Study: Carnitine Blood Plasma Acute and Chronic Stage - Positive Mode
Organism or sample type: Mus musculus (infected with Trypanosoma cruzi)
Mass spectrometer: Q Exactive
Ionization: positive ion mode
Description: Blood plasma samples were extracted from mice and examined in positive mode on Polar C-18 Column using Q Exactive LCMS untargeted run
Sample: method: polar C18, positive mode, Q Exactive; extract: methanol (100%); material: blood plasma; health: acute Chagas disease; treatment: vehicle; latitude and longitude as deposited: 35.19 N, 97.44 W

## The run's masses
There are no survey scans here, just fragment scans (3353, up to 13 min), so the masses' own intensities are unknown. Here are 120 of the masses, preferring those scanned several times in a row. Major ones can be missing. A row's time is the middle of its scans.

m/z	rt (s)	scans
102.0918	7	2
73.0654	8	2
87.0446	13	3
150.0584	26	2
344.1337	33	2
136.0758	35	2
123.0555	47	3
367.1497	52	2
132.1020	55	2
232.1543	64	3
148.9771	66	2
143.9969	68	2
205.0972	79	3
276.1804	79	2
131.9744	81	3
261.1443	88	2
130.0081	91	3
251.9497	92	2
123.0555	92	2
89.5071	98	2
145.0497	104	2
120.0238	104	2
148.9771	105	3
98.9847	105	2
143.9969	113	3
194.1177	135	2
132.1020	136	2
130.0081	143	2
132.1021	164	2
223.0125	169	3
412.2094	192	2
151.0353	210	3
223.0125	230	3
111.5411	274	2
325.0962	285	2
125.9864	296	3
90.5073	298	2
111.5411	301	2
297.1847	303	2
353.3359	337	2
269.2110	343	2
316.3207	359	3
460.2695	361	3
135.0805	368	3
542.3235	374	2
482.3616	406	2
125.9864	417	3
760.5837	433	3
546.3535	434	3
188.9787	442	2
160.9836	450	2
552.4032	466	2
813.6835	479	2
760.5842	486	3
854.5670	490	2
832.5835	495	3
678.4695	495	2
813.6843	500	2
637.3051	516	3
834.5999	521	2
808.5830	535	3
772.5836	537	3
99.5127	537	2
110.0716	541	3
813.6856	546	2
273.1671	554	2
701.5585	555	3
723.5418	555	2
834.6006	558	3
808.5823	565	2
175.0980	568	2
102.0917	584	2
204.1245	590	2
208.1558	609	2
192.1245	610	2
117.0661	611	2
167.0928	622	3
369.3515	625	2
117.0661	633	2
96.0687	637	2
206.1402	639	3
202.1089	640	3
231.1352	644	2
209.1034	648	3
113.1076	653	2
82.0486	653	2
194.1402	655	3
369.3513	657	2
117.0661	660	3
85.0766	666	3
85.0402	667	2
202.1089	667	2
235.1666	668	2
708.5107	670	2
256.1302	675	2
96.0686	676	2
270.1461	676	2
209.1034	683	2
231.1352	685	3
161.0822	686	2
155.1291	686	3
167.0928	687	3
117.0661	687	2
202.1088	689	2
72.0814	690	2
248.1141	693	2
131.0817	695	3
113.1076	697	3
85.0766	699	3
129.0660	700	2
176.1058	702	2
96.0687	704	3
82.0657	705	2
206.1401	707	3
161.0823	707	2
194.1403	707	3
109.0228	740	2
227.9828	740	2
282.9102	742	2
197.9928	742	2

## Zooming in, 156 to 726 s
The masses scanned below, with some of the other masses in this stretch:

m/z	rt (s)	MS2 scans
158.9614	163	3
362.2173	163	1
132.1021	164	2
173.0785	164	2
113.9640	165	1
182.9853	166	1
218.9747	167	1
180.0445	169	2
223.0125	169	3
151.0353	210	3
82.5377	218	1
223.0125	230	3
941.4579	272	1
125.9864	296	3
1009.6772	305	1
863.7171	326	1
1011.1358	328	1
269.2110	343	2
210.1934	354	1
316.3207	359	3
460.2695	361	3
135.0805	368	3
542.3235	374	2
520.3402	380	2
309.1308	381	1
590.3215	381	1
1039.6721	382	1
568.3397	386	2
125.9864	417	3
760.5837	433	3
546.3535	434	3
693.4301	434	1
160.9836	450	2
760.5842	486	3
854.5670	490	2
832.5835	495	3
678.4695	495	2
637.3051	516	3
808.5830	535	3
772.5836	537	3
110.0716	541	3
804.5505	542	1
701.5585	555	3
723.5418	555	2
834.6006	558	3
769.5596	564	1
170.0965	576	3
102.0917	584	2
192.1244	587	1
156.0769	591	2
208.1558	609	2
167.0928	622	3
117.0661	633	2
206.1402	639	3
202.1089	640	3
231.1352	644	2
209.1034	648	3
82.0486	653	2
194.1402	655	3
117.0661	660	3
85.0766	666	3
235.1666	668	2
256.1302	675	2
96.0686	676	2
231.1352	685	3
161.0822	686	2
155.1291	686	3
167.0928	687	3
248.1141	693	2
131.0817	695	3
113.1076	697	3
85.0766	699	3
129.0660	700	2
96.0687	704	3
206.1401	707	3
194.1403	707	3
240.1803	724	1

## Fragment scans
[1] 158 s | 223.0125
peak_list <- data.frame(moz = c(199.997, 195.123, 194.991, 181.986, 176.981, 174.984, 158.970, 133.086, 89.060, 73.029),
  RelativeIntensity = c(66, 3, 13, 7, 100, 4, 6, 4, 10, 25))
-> By mass alone: 73.029 C3H5O2+. Formula: undetermined. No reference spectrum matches.

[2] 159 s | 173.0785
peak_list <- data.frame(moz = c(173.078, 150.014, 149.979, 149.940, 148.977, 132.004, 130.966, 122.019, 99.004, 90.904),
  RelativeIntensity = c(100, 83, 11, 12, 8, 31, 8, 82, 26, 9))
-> Composition C6H14NaO4+; not identified further. This ion alone may not settle the call. Some main peaks are unassigned, so the spectrum may be mixed.

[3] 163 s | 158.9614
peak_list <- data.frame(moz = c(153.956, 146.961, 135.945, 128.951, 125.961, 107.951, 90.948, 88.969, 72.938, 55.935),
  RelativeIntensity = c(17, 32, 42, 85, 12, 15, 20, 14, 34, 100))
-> Likely salt cluster ion. Estimated probability 0.80.

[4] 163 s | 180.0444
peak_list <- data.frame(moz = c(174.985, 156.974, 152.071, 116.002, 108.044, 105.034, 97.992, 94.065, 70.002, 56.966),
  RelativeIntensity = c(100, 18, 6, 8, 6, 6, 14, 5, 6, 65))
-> Reads as calcium adduct ion (CaC6H10N3O+). Estimated probability 0.59.

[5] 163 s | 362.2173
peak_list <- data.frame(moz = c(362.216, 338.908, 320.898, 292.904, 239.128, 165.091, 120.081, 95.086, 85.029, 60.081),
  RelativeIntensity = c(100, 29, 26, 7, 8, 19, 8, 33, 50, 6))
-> A weak lead: CAR 10:1;O3, C17H31NO7, [M+H]+. Estimated probability 0.73.
Assigned peaks: 60.081: C3H10N+; 85.029: C4H5O2+; 95.086: C7H11+; 120.081: C8H10N+; 165.091: C10H13O2+; 362.216: C17H32NO7+ precursor

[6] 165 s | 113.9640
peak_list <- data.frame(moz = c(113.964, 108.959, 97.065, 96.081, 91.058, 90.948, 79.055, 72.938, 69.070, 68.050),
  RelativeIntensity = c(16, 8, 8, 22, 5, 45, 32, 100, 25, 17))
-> Reads as iron adduct ion (FeC2H4NO+). Estimated probability 0.97.

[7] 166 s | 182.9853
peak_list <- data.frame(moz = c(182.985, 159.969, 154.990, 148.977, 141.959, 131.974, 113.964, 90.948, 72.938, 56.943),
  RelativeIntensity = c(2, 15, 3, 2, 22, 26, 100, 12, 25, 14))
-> Likely inorganic or metal-containing ion. Estimated probability 0.80.

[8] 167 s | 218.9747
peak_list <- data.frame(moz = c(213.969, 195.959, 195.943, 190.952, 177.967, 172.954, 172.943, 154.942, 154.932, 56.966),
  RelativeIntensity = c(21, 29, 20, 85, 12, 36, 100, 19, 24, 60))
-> Likely inorganic or metal-containing ion. Estimated probability 0.80.

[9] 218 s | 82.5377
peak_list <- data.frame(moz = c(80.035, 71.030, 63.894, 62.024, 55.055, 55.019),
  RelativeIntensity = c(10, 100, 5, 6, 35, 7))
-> Formula: undetermined. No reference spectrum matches.

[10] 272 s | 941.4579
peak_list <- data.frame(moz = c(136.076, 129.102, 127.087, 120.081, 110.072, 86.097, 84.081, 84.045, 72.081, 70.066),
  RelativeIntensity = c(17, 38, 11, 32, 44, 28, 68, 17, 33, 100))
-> By mass alone: 136.076 C8H10NO+, 120.081 C8H10N+, 110.072 C5H8N3+, 86.097 C5H12N+, 84.081 C5H10N+, 84.045 C4H6NO+, 72.081 C4H10N+, 70.066 C4H8N+. Possible markers: 136.076 (tyrosine immonium), 120.081 (phenylalanine immonium), 110.072 (histidine immonium). Formula: undetermined. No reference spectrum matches.

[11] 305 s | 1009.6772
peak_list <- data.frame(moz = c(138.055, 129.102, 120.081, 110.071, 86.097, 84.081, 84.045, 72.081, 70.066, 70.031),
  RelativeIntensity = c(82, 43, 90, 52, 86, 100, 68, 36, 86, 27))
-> By mass alone: 129.102 C6H13N2O+, 120.081 C8H10N+, 110.071 C5H8N3+, 86.097 C5H12N+, 84.081 C5H10N+, 84.045 C4H6NO+, 72.081 C4H10N+, 70.066 C4H8N+. Possible markers: 120.081 (phenylalanine immonium), 110.071 (histidine immonium), 86.097 (leucine or isoleucine immonium). Formula: undetermined. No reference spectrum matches.

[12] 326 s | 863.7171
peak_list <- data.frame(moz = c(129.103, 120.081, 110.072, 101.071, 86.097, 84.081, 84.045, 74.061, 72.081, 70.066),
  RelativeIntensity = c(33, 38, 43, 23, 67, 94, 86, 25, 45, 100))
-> By mass alone: 129.103 C6H13N2O+, 120.081 C8H10N+, 110.072 C5H8N3+, 101.071 C4H9N2O+, 86.097 C5H12N+, 84.081 C5H10N+, 84.045 C4H6NO+, 74.061 C3H8NO+, 72.081 C4H10N+, 70.066 C4H8N+. Possible markers: 120.081 (phenylalanine immonium), 110.072 (histidine immonium), 84.081 (lysine or pipecolate immonium). Formula: undetermined. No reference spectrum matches.

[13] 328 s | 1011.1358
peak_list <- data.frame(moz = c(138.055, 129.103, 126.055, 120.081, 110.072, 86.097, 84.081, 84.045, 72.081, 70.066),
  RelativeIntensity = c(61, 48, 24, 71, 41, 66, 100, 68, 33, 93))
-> By mass alone: 129.103 C6H13N2O+, 126.055 C6H8NO2+, 120.081 C8H10N+, 110.072 C5H8N3+, 86.097 C5H12N+, 84.081 C5H10N+, 84.045 C4H6NO+, 72.081 C4H10N+, 70.066 C4H8N+. Possible markers: 120.081 (phenylalanine immonium), 110.072 (histidine immonium), 86.097 (leucine or isoleucine immonium). Formula: undetermined. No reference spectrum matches.

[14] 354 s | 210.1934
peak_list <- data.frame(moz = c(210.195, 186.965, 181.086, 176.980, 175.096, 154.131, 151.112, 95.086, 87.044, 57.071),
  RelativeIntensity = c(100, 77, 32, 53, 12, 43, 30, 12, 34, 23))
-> Composition C14H25O+; not identified further. What was isolated is the M+1 isotope of that ion.

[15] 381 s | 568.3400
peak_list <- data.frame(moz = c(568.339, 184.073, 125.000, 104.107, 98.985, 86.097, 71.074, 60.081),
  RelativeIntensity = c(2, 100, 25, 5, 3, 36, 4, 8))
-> LPC 22:6, C30H50NO7P, [M+H]+; lysophosphatidylcholine by its class-specific fragments. Double-bond position and branching are not determined.
Assigned peaks: 60.081: C3H10N+; 86.097: C5H12N+; 104.107: C5H14NO+; 125.000: C2H6O4P+; 184.073: C5H15NO4P+; 568.339: C30H51NO7P+ precursor

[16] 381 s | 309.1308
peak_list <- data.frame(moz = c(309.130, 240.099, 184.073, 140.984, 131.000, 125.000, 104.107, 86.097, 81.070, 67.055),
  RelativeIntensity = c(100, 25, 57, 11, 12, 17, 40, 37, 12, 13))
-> By mass alone: 104.107 C5H14NO+, 86.097 C5H12N+, 81.070 C6H9+, 67.055 C5H7+. Possible markers: 104.107 (choline). Formula: undetermined. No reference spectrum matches.

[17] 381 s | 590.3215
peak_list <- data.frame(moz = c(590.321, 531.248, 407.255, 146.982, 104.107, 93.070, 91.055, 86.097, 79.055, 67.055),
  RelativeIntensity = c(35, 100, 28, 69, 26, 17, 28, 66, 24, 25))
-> Elutes with scan 15, and the two masses fit one molecule, C30H50NO7P, as [M+H]+ there and [M+Na]+ here. A weak lead: LPC 22:6, C30H50NO7P, [M+Na]+. Estimated probability 0.60.
Assigned peaks: 67.055: C5H7+; 79.055: C6H7+; 86.097: C5H12N+; 91.055: C7H7+; 93.070: C7H9+; 104.107: C5H14NO+; 146.982: C2H5NaO4P+; 531.248: C27H41NaO7P+ (C3H9N lost); 590.321: C30H50NNaO7P+ precursor

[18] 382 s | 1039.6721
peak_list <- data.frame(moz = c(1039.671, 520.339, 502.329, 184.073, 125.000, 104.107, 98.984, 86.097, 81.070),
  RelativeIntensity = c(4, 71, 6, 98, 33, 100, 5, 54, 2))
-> Tentative composition C52H101N2O14P2+. Estimated probability 0.80. Class: Glycerophospholipids.
Assigned peaks: 86.097: C5H12N+; 98.984: H4O4P+; 104.107: C5H14NO+; 125.000: C2H6O4P+; 184.073: C5H15NO4P+; 1039.671: C52H101N2O14P2+ precursor

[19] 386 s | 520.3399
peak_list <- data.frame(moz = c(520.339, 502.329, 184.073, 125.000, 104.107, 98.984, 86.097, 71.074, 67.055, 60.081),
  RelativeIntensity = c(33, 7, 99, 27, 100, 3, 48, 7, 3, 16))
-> Fragments are those of a lysophosphatidylcholine. Mass fits LPC 18:2, C26H50NO7P, as [M+H]+.
Assigned peaks: 60.081: C3H10N+; 86.097: C5H12N+; 104.107: C5H14NO+; 125.000: C2H6O4P+; 184.073: C5H15NO4P+; 502.329: C26H49NO6P+ (H2O lost); 520.339: C26H51NO7P+ precursor

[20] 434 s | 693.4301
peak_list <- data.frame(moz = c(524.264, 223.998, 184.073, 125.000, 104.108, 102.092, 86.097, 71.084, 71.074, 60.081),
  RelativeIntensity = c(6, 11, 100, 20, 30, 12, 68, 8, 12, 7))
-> By mass alone: 104.108 C5H14NO+, 102.092 C5H12NO+, 86.097 C5H12N+, 60.081 C3H10N+. Possible markers: 104.108 (choline). Formula: undetermined. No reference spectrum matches.

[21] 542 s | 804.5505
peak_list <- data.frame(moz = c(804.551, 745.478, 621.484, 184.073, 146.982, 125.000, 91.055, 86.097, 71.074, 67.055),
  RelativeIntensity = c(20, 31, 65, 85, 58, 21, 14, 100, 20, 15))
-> C44H80NNaO8P+; most likely C44H80NO8P as [M+Na]+. No structure assigned. Estimated probability 0.74. Class: Glycerophospholipids.
Assigned peaks: 67.055: C5H7+; 86.097: C5H12N+; 91.055: C7H7+; 146.982: C2H5NaO4P+; 745.478: C41H71NaO8P+ (C3H9N lost); 804.551: C44H80NNaO8P+ precursor

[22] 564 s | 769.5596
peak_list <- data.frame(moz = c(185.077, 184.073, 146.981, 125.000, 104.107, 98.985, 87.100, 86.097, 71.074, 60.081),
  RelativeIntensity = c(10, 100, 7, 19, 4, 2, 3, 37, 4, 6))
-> By mass alone: 86.097 C5H12N+, 60.081 C3H10N+. Formula: undetermined. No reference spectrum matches.

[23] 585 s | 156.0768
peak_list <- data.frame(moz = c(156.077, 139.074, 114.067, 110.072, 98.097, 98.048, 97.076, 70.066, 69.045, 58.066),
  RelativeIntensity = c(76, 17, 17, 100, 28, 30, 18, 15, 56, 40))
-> C6H10N3O2+; most likely C6H9N3O2 as [M+H]+. No structure assigned. Estimated probability 0.77.
Possible structures for C6H9N3O2 [M+H]+ (probability): 44% histidine, NC(Cc1c[nH]cn1)C(=O)O; 56% not listed
Assigned peaks: 58.066: C3H8N+ (C3H2N2O2 lost); 69.045: C3H5N2+ (C3H5NO2 lost); 70.066: C4H8N+ (C2H2N2O2 lost); 97.076: C5H9N2+ (CHNO2 lost); 110.072: C5H8N3+ (CH2O2 lost); 114.067: C4H8N3O+ (C2H2O lost); 139.074: C6H9N3O+•; 156.077: C6H10N3O2+ precursor

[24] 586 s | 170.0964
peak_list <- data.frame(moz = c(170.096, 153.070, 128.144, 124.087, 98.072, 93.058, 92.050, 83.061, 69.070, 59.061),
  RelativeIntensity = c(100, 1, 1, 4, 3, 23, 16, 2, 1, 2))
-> Composition C12H12N+; not identified further. Estimated probability 1.00. Class: Benzene and substituted derivatives.
Assigned peaks: 92.050: C6H6N+ (C6H6 lost); 93.058: C6H7N+•; 153.070: C12H9+ (NH3 lost); 170.096: C12H12N+ precursor

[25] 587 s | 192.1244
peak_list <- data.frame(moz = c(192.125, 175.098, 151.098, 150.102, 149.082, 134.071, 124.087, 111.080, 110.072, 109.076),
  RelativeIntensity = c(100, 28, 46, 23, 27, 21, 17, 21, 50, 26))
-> Composition C9H14N5+; not identified further. Estimated probability 0.98.
Assigned peaks: 109.076: C6H9N2+ (C3H5N3 lost); 110.072: C5H8N3+ (C4H6N2 lost); 124.087: C6H10N3+ (C3H4N2 lost); 134.071: C7H8N3+ (C2H6N2 lost); 149.082: C7H9N4+ (C2H5N lost); 150.102: C8H12N3+ (CH2N2 lost); 151.098: C7H11N4+ (C2H3N lost); 175.098: C9H11N4+ (NH3 lost); 192.125: C9H14N5+ precursor

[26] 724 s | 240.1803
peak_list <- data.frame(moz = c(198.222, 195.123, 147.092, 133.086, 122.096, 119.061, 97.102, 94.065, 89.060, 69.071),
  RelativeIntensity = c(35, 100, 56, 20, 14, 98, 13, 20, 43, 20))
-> Composition C10H26NO5+; not identified further. Estimated probability 0.95. Class: Organooxygen compounds. This scan alone may not settle the call.
Assigned peaks: 69.071: C5H9+; 89.060: C4H9O2+; 97.102: C7H13+; 195.123: C8H19O5+ (C2H7N lost)

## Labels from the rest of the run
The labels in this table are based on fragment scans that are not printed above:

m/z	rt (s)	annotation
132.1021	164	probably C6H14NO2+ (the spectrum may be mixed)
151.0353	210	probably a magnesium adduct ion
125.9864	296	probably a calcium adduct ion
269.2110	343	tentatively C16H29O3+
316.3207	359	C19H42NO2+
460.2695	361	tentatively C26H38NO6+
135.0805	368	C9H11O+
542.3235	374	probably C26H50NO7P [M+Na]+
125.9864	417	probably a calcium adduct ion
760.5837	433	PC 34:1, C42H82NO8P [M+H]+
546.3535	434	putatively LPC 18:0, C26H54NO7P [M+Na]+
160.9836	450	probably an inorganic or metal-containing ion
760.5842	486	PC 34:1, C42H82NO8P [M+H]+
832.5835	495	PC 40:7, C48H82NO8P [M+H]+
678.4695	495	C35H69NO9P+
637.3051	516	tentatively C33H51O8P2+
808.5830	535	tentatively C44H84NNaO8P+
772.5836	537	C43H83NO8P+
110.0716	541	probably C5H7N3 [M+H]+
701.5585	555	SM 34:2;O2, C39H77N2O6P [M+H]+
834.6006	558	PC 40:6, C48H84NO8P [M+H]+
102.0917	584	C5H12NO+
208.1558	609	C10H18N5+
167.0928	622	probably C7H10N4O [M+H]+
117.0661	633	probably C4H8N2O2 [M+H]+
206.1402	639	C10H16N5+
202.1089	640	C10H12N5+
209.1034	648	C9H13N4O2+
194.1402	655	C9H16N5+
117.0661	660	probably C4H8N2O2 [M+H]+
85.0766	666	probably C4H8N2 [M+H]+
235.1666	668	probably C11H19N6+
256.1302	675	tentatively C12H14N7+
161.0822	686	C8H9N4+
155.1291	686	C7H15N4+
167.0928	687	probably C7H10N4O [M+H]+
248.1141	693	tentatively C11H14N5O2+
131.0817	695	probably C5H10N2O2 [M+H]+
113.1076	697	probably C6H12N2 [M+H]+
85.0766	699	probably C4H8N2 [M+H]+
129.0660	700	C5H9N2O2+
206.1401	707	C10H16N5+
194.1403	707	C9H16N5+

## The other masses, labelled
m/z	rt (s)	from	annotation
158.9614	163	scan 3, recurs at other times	probably a salt cluster ion (perhaps background, or a peak's tail)
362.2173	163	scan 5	tentatively CAR 10:1;O3, C17H31NO7 [M+H]+
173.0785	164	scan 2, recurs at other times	probably C6H14NaO4+ (the spectrum may be mixed) (perhaps background, or a peak's tail)
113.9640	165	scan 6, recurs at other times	probably an iron adduct ion (perhaps background, or a peak's tail)
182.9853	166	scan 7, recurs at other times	probably an inorganic or metal-containing ion (perhaps background, or a peak's tail)
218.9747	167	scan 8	probably an inorganic or metal-containing ion
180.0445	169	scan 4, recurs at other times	probably a calcium adduct ion (perhaps background, or a peak's tail)
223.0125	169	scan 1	unassigned
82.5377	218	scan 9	unassigned
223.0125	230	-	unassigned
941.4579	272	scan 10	unassigned
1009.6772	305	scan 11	unassigned
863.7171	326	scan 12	unassigned
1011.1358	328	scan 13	unassigned
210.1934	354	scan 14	perhaps an isotope peak of C14H25O+
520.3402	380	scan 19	LPC 18:2, C26H50NO7P [M+H]+
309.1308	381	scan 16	unassigned
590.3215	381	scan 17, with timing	probably [M+Na]+ of the molecule that gives 568.3397 (LPC 22:6)
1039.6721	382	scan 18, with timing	probably [2M+H]+ of the molecule that gives 520.3402 (LPC 18:2)
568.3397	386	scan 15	LPC 22:6, C30H50NO7P [M+H]+
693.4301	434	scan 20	unassigned
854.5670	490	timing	probably [M+Na]+ of the molecule that gives 832.5835 (PC 40:7)
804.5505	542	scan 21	probably C44H80NO8P [M+Na]+
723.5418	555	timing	probably [M+Na]+ of the molecule that gives 701.5585 (SM 34:2;O2)
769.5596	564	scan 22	unassigned
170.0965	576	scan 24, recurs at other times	C12H12N+ (perhaps background, or a peak's tail)
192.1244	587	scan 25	C9H14N5+
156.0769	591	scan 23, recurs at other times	probably C6H9N3O2 [M+H]+ (perhaps background, or a peak's tail)
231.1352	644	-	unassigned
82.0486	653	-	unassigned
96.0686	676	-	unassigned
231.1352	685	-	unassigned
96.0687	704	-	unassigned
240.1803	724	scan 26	probably C10H26NO5+

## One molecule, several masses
- At 380 s, 2 masses probably come from one molecule, LPC 18:2 (C26H50NO7P): 520.3402 [M+H]+ and 1039.6721 [2M+H]+.
- At 386 s, 2 masses probably come from one molecule, LPC 22:6 (C30H50NO7P): 568.3397 [M+H]+ and 590.3215 [M+Na]+.
- At 495 s, 2 masses probably come from one molecule, PC 40:7 (C48H82NO8P): 832.5835 [M+H]+ and 854.5670 [M+Na]+.
- At 555 s, 2 masses probably come from one molecule, SM 34:2;O2 (C39H77N2O6P): 701.5585 [M+H]+ and 723.5418 [M+Na]+.